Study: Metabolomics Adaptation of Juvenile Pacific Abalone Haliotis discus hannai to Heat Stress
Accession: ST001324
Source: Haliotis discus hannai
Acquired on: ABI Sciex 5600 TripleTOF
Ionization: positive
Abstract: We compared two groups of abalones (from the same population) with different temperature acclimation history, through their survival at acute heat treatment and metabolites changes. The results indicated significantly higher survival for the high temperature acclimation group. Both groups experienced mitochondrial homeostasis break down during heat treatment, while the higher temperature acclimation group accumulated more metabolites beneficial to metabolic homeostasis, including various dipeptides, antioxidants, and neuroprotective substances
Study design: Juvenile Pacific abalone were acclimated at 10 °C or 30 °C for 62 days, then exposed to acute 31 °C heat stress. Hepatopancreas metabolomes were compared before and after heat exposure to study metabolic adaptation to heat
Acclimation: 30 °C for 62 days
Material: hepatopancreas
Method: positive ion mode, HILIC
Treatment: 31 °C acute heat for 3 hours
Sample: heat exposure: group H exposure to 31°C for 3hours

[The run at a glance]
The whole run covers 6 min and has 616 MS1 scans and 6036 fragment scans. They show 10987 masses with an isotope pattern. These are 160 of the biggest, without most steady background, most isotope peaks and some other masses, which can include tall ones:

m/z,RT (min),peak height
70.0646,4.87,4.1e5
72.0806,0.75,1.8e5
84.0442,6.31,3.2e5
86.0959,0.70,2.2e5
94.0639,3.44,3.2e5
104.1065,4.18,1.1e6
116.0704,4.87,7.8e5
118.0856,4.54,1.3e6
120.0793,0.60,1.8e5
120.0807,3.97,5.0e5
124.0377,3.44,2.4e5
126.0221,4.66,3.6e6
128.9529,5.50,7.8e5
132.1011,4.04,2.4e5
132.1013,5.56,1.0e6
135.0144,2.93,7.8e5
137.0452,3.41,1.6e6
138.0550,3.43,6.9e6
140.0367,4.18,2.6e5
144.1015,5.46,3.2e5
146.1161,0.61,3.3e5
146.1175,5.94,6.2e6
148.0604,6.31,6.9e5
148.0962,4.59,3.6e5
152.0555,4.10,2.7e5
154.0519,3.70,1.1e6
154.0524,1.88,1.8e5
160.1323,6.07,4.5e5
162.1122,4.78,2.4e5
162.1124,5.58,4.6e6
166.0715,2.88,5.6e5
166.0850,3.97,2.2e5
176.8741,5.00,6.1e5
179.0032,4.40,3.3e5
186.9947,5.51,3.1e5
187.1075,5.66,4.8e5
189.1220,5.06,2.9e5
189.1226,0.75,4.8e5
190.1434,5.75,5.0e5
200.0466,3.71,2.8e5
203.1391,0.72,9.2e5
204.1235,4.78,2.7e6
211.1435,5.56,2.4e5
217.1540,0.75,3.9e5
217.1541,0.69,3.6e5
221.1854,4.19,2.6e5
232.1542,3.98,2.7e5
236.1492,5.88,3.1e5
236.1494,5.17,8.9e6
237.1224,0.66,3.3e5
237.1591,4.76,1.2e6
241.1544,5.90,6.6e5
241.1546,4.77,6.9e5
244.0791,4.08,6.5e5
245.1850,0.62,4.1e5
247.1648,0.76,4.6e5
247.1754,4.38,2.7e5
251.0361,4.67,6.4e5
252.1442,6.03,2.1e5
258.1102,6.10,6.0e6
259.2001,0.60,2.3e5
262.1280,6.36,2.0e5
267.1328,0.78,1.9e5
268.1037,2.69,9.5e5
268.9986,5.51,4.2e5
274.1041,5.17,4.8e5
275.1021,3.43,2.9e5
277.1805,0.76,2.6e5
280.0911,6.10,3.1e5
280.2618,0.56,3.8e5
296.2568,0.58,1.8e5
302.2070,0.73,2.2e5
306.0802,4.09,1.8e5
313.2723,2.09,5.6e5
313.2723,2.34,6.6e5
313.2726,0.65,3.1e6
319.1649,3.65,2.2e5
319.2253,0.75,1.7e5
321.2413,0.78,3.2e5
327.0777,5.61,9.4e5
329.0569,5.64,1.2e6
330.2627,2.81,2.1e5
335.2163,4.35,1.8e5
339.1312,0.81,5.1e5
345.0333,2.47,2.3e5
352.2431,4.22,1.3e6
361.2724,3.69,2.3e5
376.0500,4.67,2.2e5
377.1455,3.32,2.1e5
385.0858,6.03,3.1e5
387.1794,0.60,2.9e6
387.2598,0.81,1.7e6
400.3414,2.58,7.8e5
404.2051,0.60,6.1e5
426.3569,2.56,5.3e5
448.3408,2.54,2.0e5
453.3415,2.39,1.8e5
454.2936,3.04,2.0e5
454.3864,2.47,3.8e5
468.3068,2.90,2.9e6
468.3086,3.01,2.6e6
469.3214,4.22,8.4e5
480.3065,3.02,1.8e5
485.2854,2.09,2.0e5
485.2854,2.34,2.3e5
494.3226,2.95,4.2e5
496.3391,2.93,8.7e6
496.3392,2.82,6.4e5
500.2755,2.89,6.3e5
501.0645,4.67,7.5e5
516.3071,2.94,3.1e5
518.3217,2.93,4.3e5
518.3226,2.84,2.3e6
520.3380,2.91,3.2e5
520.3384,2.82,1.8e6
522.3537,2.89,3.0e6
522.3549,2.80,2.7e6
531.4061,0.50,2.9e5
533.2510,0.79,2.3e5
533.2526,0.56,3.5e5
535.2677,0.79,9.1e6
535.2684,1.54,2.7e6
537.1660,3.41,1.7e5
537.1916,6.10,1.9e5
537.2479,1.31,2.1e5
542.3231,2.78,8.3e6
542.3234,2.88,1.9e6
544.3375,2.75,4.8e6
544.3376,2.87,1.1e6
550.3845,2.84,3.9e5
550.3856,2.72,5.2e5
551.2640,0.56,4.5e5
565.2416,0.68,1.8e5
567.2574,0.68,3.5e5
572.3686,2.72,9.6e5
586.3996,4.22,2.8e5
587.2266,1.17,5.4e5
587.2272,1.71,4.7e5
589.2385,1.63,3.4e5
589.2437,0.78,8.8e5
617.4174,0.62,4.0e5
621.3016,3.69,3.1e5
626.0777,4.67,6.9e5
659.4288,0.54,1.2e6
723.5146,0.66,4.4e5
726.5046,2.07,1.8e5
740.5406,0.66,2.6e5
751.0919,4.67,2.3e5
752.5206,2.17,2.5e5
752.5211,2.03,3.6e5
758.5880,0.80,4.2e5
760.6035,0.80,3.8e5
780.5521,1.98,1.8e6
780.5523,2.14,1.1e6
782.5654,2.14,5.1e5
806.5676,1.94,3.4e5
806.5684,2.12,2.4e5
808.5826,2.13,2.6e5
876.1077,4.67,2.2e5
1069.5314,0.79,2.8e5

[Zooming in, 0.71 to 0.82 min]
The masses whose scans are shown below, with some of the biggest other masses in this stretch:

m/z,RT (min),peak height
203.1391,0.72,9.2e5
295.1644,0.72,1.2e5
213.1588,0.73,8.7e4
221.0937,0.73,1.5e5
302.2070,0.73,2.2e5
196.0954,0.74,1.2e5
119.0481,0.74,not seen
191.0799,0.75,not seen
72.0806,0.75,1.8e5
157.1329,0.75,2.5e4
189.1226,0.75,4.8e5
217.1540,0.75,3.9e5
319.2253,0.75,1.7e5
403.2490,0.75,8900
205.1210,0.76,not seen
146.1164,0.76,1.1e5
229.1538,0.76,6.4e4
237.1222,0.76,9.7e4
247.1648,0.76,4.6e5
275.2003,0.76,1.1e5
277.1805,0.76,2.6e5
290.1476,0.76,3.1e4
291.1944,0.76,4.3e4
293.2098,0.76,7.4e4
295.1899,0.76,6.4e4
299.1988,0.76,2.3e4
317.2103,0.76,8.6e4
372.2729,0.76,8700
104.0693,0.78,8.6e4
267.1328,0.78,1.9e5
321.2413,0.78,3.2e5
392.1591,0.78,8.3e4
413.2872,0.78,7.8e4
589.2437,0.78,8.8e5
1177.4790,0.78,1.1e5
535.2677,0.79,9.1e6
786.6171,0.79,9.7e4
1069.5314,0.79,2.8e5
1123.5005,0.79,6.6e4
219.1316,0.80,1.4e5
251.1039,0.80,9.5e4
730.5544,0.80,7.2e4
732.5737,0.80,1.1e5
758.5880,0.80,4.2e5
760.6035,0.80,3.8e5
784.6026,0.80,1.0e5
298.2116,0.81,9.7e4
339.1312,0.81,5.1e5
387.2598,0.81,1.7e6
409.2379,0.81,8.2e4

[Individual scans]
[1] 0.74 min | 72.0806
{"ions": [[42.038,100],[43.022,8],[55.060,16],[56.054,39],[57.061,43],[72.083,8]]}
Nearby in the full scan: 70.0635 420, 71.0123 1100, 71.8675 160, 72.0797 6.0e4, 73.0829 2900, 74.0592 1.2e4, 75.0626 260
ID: The ion is C4H10N+. May be an in-source fragment. Some main peaks are unassigned, so the spectrum may be mixed.

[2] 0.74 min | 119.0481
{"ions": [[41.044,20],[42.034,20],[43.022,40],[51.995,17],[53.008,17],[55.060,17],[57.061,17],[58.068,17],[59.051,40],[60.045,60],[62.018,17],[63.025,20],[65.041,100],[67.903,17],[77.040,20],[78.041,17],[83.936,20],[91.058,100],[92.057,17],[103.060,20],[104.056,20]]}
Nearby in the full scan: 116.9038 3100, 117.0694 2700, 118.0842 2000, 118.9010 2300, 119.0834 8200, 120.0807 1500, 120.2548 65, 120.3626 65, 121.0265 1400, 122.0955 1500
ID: Tentative composition C8H7O+. Another ion of the same compound would help confirm this. Some main peaks are unassigned, so the spectrum may be mixed.

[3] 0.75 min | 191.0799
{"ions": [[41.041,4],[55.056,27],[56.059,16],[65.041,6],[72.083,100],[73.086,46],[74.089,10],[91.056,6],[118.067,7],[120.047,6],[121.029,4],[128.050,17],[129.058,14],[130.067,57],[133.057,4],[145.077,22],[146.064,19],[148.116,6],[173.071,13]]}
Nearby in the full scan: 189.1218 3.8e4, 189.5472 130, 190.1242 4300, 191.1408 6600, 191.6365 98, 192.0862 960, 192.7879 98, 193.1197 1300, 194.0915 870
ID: Precursor loses H2O to 173.071, CH2O2 to 145.077. By mass alone: 72.083 C4H10N+.

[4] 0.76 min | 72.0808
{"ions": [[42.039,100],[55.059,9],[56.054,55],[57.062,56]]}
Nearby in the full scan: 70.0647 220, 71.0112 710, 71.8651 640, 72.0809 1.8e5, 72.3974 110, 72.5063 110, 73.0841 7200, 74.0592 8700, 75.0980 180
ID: The ion is C4H10N+. May be an in-source fragment. Some main peaks are unassigned, so the spectrum may be mixed.

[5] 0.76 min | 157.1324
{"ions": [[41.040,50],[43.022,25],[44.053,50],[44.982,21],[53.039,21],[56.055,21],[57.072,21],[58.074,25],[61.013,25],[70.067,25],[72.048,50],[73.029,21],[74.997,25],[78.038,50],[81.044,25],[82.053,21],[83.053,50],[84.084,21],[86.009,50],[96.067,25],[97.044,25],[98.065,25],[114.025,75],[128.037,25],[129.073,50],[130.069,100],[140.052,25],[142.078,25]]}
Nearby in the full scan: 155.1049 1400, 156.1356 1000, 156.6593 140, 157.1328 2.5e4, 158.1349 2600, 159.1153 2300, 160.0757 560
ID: No confident match or formula.

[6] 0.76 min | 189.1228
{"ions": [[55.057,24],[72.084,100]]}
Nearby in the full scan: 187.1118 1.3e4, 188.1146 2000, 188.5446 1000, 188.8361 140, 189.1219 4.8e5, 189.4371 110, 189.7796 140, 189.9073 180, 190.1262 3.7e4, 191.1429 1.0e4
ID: Tentative composition C8H17N2O3+. The call may need more than this one scan. Some main peaks are unassigned, so the spectrum may be mixed.

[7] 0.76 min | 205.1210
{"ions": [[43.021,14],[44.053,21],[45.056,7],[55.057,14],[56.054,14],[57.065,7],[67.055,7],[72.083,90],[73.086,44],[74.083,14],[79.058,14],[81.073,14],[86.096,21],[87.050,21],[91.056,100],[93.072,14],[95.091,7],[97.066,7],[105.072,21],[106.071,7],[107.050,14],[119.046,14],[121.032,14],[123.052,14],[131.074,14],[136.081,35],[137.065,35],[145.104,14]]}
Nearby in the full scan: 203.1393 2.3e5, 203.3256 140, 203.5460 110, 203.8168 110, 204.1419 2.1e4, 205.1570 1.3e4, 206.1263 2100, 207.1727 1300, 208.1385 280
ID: By mass alone: 93.072 C7H9+, 86.096 C5H12N+, 72.083 C4H10N+, 67.055 C5H7+. Commonly read as 86.096 (leucine or isoleucine immonium), though other structures fit.

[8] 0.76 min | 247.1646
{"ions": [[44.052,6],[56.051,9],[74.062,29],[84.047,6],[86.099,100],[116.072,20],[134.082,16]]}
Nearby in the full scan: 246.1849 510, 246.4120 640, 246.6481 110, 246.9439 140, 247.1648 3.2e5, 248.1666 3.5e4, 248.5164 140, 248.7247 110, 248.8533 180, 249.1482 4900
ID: Likely formula C11H22N2O4 ([M+H]+, ion C11H23N2O4+). Class: Carboxylic acids and derivatives.
Candidates for C11H22N2O4 [M+H]+, with the chance of each: CCC(C)C(N)C(=O)NC(C(=O)OC)C(C)O (in silico) (0.10); other (0.90)
Peak assignments: m/z 56.051 C3H6N+; m/z 86.099 C5H12N+; m/z 116.072 C5H10NO2+; m/z 134.082 C5H12NO3+

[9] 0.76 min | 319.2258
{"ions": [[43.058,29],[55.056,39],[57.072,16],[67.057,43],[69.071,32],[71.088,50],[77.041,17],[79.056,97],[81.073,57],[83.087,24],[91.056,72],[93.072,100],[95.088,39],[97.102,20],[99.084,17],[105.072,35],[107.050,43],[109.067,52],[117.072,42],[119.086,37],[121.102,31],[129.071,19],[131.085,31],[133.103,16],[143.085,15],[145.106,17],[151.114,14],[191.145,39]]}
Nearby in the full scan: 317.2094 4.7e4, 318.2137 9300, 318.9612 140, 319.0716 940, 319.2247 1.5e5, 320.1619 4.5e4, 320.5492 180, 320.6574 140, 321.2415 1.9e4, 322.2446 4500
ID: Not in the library, but it fragments like FA 18:4 offset by +42.0106 = +C2H2O. That gives C20H30O3 ([M+H]+). The scaffold is a hypothesis.
Peak assignments: m/z 69.071 C5H9+; m/z 79.056 C6H7+; m/z 83.087 C6H11+; m/z 91.056 C7H7+; m/z 93.072 C7H9+; m/z 97.102 C7H13+; m/z 105.072 C8H9+; m/z 107.050 C7H7O+; m/z 109.067 C7H9O+; m/z 117.072 C9H9+; m/z 119.086 C9H11+; m/z 121.102 C9H13+; m/z 129.071 C10H9+; m/z 131.085 C10H11+; m/z 133.103 C10H13+; m/z 143.085 C11H11+; m/z 151.114 C10H15O+; m/z 191.145 C13H19O+

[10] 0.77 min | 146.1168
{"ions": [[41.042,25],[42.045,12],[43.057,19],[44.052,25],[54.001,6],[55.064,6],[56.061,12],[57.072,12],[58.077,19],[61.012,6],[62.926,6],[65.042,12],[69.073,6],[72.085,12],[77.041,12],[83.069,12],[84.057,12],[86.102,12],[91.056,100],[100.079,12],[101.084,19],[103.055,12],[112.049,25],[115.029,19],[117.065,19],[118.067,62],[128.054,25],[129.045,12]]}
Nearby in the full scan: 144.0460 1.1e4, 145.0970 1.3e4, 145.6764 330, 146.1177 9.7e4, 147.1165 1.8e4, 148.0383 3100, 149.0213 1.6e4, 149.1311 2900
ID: The ion is C7H16NO2+. Some main peaks are unassigned, so the spectrum may be mixed.

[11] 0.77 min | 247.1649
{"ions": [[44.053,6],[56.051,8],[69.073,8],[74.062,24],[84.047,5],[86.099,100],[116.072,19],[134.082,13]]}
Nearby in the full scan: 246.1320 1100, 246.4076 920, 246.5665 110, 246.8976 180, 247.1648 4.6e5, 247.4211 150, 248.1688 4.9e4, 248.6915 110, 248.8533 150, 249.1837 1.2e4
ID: Likely formula C11H22N2O4 ([M+H]+, ion C11H23N2O4+). Class: Carboxylic acids and derivatives.
Candidates for C11H22N2O4 [M+H]+, with the chance of each: CCC(C)C(N)C(=O)NC(C(=O)OC)C(C)O (in silico) (0.10); other (0.90)
Peak assignments: m/z 56.051 C3H6N+; m/z 86.099 C5H12N+; m/z 116.072 C5H10NO2+; m/z 134.082 C5H12NO3+

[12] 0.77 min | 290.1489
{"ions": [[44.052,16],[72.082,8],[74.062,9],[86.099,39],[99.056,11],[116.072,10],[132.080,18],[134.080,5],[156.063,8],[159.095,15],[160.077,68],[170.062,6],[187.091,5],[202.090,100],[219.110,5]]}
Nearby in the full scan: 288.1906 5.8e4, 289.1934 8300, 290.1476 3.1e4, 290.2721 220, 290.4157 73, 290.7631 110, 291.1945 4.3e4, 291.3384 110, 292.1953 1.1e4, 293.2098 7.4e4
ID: By mass alone: 116.072 C5H10NO2+, 86.099 C5H12N+, 72.082 C4H10N+. Commonly read as 86.099 (leucine or isoleucine immonium), though other structures fit.

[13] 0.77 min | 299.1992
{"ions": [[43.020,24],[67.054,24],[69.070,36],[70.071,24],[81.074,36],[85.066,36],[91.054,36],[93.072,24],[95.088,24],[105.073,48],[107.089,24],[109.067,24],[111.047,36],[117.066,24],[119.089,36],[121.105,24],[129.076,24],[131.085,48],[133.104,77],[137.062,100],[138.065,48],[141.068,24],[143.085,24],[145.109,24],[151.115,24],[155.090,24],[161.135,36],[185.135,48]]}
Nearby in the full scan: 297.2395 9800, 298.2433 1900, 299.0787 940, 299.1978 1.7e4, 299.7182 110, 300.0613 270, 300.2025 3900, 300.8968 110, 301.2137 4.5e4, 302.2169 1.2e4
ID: The ion is C20H27O2+. Some main peaks are unassigned, so the spectrum may be mixed.

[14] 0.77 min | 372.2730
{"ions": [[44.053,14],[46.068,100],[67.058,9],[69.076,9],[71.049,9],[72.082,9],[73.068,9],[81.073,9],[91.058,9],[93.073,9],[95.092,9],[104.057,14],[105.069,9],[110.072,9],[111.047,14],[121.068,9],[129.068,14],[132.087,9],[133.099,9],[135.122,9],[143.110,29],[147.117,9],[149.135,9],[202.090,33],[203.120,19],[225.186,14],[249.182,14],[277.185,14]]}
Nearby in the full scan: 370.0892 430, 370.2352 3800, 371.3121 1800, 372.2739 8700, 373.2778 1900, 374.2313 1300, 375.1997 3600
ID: Tentative composition C20H38NO5+. The call may need more than this one scan. Some main peaks are unassigned, so the spectrum may be mixed.

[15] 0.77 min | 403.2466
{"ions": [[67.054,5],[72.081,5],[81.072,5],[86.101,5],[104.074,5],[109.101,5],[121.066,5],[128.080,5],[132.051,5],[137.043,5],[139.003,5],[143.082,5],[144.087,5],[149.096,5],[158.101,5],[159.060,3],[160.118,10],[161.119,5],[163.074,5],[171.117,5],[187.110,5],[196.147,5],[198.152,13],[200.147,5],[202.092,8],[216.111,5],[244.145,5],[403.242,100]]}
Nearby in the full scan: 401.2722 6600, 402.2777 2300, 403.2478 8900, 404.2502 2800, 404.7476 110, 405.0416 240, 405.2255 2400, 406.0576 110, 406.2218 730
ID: By mass alone: 81.072 C6H9+, 72.081 C4H10N+.

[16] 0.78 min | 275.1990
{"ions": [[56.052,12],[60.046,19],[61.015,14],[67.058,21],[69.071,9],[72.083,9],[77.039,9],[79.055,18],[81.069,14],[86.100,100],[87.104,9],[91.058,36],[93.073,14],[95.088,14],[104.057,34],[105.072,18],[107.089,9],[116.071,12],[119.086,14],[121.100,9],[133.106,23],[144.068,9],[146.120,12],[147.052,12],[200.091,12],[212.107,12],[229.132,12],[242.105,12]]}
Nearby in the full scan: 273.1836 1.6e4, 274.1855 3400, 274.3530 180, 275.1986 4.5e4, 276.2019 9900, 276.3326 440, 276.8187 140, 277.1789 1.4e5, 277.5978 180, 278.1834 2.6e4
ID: The ion is C18H27O2+. Another ion of the same compound would help confirm this. Some main peaks are unassigned, so the spectrum may be mixed.

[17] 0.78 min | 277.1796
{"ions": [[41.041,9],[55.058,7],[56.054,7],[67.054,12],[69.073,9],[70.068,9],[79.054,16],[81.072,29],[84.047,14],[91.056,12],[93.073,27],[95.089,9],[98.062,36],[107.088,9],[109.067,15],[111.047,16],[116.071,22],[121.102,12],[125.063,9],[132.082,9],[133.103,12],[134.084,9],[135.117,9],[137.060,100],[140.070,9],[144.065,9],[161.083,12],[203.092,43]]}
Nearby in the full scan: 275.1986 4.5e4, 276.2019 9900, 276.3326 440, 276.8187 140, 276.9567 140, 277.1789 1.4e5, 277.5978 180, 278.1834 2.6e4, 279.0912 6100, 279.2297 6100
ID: Tentative composition C17H25O3+.
Peak assignments: m/z 67.054 C5H7+; m/z 79.054 C6H7+; m/z 81.072 C6H9+; m/z 91.056 C7H7+; m/z 107.088 C8H11+; m/z 109.067 C7H9O+; m/z 121.102 C9H13+; m/z 133.103 C10H13+; m/z 135.117 C10H15+; m/z 137.060 C8H9O2+

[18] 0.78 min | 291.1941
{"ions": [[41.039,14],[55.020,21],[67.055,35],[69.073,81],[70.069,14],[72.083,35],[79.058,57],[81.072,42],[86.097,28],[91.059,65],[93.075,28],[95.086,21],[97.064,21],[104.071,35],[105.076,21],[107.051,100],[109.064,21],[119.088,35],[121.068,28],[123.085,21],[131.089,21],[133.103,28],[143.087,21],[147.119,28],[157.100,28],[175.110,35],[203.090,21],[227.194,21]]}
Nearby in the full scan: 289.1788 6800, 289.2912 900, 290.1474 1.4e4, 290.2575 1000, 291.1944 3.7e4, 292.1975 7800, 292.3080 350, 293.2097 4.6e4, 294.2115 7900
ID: By mass alone: 143.087 C11H11+, 133.103 C10H13+, 104.071 C4H10NO2+, 95.086 C7H11+, 86.097 C5H12N+, 81.072 C6H9+, 72.083 C4H10N+, 67.055 C5H7+, 41.039 C3H5+. Commonly read as 86.097 (leucine or isoleucine immonium), though other structures fit.

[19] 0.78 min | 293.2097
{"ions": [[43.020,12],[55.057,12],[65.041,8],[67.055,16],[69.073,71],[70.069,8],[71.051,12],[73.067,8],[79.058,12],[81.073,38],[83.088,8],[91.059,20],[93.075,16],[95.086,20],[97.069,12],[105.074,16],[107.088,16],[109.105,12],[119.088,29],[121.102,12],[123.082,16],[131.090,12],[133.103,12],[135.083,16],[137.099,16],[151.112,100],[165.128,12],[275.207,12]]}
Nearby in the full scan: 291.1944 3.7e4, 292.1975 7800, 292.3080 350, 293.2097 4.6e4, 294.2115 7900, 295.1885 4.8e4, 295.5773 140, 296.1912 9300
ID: The ion is C18H29O3+.
Peak assignments: m/z 43.020 C2H3O+; m/z 67.055 C5H7+; m/z 71.051 C4H7O+; m/z 73.067 C4H9O+; m/z 95.086 C7H11+; m/z 107.088 C8H11+; m/z 119.088 C9H11+; m/z 121.102 C9H13+; m/z 123.082 C8H11O+; m/z 133.103 C10H13+; m/z 135.083 C9H11O+; m/z 151.112 C10H15O+; m/z 165.128 C11H17O+

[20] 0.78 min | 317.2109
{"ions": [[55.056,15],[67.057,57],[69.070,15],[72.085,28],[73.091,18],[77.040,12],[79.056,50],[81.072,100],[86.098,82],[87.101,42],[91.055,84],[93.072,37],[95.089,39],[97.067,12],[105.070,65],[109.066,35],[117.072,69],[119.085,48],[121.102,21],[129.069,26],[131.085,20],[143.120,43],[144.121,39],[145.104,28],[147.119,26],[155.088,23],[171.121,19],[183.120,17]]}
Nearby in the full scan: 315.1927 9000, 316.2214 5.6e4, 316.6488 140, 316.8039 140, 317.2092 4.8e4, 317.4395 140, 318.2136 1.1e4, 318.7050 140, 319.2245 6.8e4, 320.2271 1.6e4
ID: Tentative composition C20H29O3+. Another ion of the same compound would help confirm this.
Peak assignments: m/z 69.070 C5H9+; m/z 77.040 C6H5+; m/z 79.056 C6H7+; m/z 81.072 C6H9+; m/z 91.055 C7H7+; m/z 93.072 C7H9+; m/z 97.067 C6H9O+; m/z 105.070 C8H9+; m/z 109.066 C7H9O+; m/z 117.072 C9H9+; m/z 121.102 C9H13+; m/z 131.085 C10H11+; m/z 147.119 C11H15+; m/z 155.088 C12H11+; m/z 183.120 C14H15+

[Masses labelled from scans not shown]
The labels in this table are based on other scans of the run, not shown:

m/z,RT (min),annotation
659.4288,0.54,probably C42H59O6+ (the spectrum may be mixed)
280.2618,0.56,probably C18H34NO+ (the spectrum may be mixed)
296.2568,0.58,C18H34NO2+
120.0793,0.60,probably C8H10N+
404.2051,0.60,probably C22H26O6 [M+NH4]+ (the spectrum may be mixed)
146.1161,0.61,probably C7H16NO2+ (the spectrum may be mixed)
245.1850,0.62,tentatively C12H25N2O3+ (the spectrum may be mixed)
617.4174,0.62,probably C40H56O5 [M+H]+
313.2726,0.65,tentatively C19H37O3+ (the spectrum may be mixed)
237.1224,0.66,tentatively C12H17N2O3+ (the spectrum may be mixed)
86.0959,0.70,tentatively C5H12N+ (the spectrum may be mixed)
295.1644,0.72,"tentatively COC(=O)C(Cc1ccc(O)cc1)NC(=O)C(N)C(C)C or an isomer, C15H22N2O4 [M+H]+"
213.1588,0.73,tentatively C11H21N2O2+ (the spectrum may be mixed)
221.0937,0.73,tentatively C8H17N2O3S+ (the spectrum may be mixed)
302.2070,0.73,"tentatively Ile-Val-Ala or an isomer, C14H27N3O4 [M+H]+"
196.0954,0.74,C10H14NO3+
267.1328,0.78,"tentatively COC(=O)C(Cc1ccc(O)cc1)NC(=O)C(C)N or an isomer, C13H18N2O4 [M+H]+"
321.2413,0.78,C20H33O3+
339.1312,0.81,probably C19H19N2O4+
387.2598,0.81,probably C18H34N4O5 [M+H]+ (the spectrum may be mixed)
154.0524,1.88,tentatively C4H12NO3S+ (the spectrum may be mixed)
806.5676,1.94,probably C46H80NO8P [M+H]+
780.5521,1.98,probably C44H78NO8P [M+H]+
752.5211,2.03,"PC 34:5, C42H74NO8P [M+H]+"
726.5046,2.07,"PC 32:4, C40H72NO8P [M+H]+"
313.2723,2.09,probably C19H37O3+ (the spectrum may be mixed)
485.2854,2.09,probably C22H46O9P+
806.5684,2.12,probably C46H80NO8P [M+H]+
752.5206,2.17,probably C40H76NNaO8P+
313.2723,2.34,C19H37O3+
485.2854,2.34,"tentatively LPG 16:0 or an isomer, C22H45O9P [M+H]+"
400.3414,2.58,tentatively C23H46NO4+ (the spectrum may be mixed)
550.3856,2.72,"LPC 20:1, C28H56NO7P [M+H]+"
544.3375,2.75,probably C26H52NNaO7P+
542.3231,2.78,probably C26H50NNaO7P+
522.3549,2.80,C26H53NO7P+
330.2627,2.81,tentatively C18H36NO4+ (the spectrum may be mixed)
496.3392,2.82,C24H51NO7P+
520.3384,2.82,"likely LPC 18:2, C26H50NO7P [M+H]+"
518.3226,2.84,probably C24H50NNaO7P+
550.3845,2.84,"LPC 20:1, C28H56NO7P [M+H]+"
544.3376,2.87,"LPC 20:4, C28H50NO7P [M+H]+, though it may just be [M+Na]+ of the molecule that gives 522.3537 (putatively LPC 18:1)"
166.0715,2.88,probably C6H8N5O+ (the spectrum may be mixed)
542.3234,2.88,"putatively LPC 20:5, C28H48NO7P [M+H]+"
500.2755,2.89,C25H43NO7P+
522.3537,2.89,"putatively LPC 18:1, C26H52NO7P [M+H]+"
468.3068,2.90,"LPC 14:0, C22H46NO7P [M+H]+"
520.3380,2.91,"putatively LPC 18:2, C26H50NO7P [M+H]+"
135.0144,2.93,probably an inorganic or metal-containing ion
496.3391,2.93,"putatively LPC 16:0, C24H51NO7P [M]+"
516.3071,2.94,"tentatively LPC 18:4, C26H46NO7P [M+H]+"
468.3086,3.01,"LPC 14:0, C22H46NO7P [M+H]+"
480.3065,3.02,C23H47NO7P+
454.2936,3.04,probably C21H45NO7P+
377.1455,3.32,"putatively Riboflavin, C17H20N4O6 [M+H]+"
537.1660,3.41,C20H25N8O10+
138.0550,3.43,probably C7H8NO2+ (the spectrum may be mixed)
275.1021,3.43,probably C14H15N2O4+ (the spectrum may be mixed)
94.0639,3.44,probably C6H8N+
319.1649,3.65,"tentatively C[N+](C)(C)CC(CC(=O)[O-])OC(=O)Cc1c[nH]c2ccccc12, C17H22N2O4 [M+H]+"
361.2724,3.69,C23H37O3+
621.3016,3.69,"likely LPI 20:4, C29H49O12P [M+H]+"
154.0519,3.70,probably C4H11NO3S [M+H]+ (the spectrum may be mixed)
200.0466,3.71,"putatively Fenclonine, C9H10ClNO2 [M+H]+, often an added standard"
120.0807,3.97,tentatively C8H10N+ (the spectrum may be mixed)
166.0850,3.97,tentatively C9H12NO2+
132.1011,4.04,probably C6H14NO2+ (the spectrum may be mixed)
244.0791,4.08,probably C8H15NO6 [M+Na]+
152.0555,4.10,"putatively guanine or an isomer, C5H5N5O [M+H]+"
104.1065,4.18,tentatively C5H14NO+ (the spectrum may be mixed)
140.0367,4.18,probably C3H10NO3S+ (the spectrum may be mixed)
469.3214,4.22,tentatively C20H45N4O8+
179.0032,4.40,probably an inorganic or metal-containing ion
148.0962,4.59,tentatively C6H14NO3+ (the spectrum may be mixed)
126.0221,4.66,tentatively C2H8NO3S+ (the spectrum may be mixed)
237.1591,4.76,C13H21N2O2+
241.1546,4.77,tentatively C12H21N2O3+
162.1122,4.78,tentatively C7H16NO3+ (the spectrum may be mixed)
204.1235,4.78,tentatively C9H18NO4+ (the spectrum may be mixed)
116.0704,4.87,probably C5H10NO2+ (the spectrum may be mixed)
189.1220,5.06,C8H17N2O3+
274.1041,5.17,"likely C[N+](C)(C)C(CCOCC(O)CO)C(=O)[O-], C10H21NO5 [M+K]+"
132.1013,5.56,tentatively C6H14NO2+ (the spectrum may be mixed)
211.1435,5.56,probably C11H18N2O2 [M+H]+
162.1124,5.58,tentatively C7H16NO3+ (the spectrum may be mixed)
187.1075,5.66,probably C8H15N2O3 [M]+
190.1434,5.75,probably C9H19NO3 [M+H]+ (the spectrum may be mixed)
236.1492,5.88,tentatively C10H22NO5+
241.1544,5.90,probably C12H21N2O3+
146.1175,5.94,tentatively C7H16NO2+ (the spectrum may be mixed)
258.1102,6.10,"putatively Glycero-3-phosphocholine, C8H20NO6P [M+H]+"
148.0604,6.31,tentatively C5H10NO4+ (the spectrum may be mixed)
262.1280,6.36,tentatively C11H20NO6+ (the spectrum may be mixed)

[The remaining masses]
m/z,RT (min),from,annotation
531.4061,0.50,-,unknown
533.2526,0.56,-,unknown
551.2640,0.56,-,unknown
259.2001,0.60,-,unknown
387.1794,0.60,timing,probably [M+H]+ of the molecule that gives 404.2051 (C22H26O6)
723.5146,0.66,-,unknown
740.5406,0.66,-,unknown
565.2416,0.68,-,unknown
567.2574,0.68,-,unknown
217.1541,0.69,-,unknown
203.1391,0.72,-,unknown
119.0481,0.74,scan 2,"tentatively C8H7O+ (the spectrum may be mixed) (not in the survey scan, so doubtful)"
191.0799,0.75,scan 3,unknown
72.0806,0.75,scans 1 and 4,probably C4H10N+ (the spectrum may be mixed)
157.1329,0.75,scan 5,unknown
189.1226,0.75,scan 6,tentatively C8H17N2O3+ (the spectrum may be mixed)
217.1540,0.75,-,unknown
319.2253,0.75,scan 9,probably C20H30O3 [M+H]+
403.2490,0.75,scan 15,unknown
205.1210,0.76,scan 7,unknown
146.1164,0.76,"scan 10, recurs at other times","probably C7H16NO2+ (the spectrum may be mixed) (perhaps background, or a peak's tail)"
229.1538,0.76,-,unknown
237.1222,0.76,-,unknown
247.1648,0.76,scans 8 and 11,probably C11H22N2O4 [M+H]+
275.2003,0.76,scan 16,probably C18H27O2+ (the spectrum may be mixed)
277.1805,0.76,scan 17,tentatively C17H25O3+
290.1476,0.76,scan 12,unknown
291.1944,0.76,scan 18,unknown
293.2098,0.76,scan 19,C18H29O3+
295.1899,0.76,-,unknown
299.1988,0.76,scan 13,probably C20H27O2+ (the spectrum may be mixed)
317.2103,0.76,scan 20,tentatively C20H29O3+
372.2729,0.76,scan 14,tentatively C20H38NO5+ (the spectrum may be mixed)
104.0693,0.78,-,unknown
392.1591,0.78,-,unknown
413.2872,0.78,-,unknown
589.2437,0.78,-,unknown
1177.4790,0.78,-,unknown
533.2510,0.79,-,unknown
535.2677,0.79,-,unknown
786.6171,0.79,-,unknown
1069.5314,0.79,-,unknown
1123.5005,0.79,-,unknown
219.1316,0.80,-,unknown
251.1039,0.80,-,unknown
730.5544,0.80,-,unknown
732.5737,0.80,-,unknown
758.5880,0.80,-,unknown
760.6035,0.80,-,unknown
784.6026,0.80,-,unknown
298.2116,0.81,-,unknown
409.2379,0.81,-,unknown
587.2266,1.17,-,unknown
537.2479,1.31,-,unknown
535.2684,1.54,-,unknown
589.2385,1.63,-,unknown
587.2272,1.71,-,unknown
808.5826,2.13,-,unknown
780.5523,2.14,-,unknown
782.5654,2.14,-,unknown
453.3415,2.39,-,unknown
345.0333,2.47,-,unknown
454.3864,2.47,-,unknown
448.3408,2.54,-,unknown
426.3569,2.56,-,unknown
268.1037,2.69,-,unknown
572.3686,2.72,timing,probably [M+Na]+ of the molecule that gives 550.3856 (LPC 20:1)
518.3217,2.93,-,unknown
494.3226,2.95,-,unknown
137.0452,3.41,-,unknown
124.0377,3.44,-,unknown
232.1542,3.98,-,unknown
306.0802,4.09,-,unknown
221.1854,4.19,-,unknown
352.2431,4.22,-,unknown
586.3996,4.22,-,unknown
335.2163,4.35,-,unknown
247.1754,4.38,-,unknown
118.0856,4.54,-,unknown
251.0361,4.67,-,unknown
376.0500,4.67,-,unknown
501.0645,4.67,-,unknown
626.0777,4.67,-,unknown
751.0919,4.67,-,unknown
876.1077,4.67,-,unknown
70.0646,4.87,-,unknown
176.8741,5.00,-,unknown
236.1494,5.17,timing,probably [M+H]+ of the molecule that gives 274.1041 (likely C[N+](C)(C)C(CCOCC(O)CO)C(=O)[O-])
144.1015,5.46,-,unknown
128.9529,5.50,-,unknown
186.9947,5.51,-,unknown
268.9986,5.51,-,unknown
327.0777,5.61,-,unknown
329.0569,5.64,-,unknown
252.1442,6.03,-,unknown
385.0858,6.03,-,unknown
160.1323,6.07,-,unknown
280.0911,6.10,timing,probably [M+Na]+ of the molecule that gives 258.1102 (putatively Glycero-3-phosphocholine)
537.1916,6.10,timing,probably [2M+Na]+ of the molecule that gives 258.1102 (putatively Glycero-3-phosphocholine)
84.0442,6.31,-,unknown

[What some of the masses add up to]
- At 0.60 min, 2 masses probably come from one molecule, C22H26O6: 404.2051 [M+NH4]+ and 387.1794 [M+H]+.
- At 2.72 min, 2 masses probably come from one molecule, LPC 20:1 (C28H56NO7P): 550.3856 [M+H]+ and 572.3686 [M+Na]+.
- At 5.17 min, 2 masses probably come from one molecule, likely C[N+](C)(C)C(CCOCC(O)CO)C(=O)[O-] (C10H21NO5): 274.1041 [M+K]+ and 236.1494 [M+H]+.
- At 6.10 min, 3 masses probably come from one molecule, putatively Glycero-3-phosphocholine (C8H20NO6P): 258.1102 [M+H]+, 280.0911 [M+Na]+ and 537.1916 [2M+Na]+.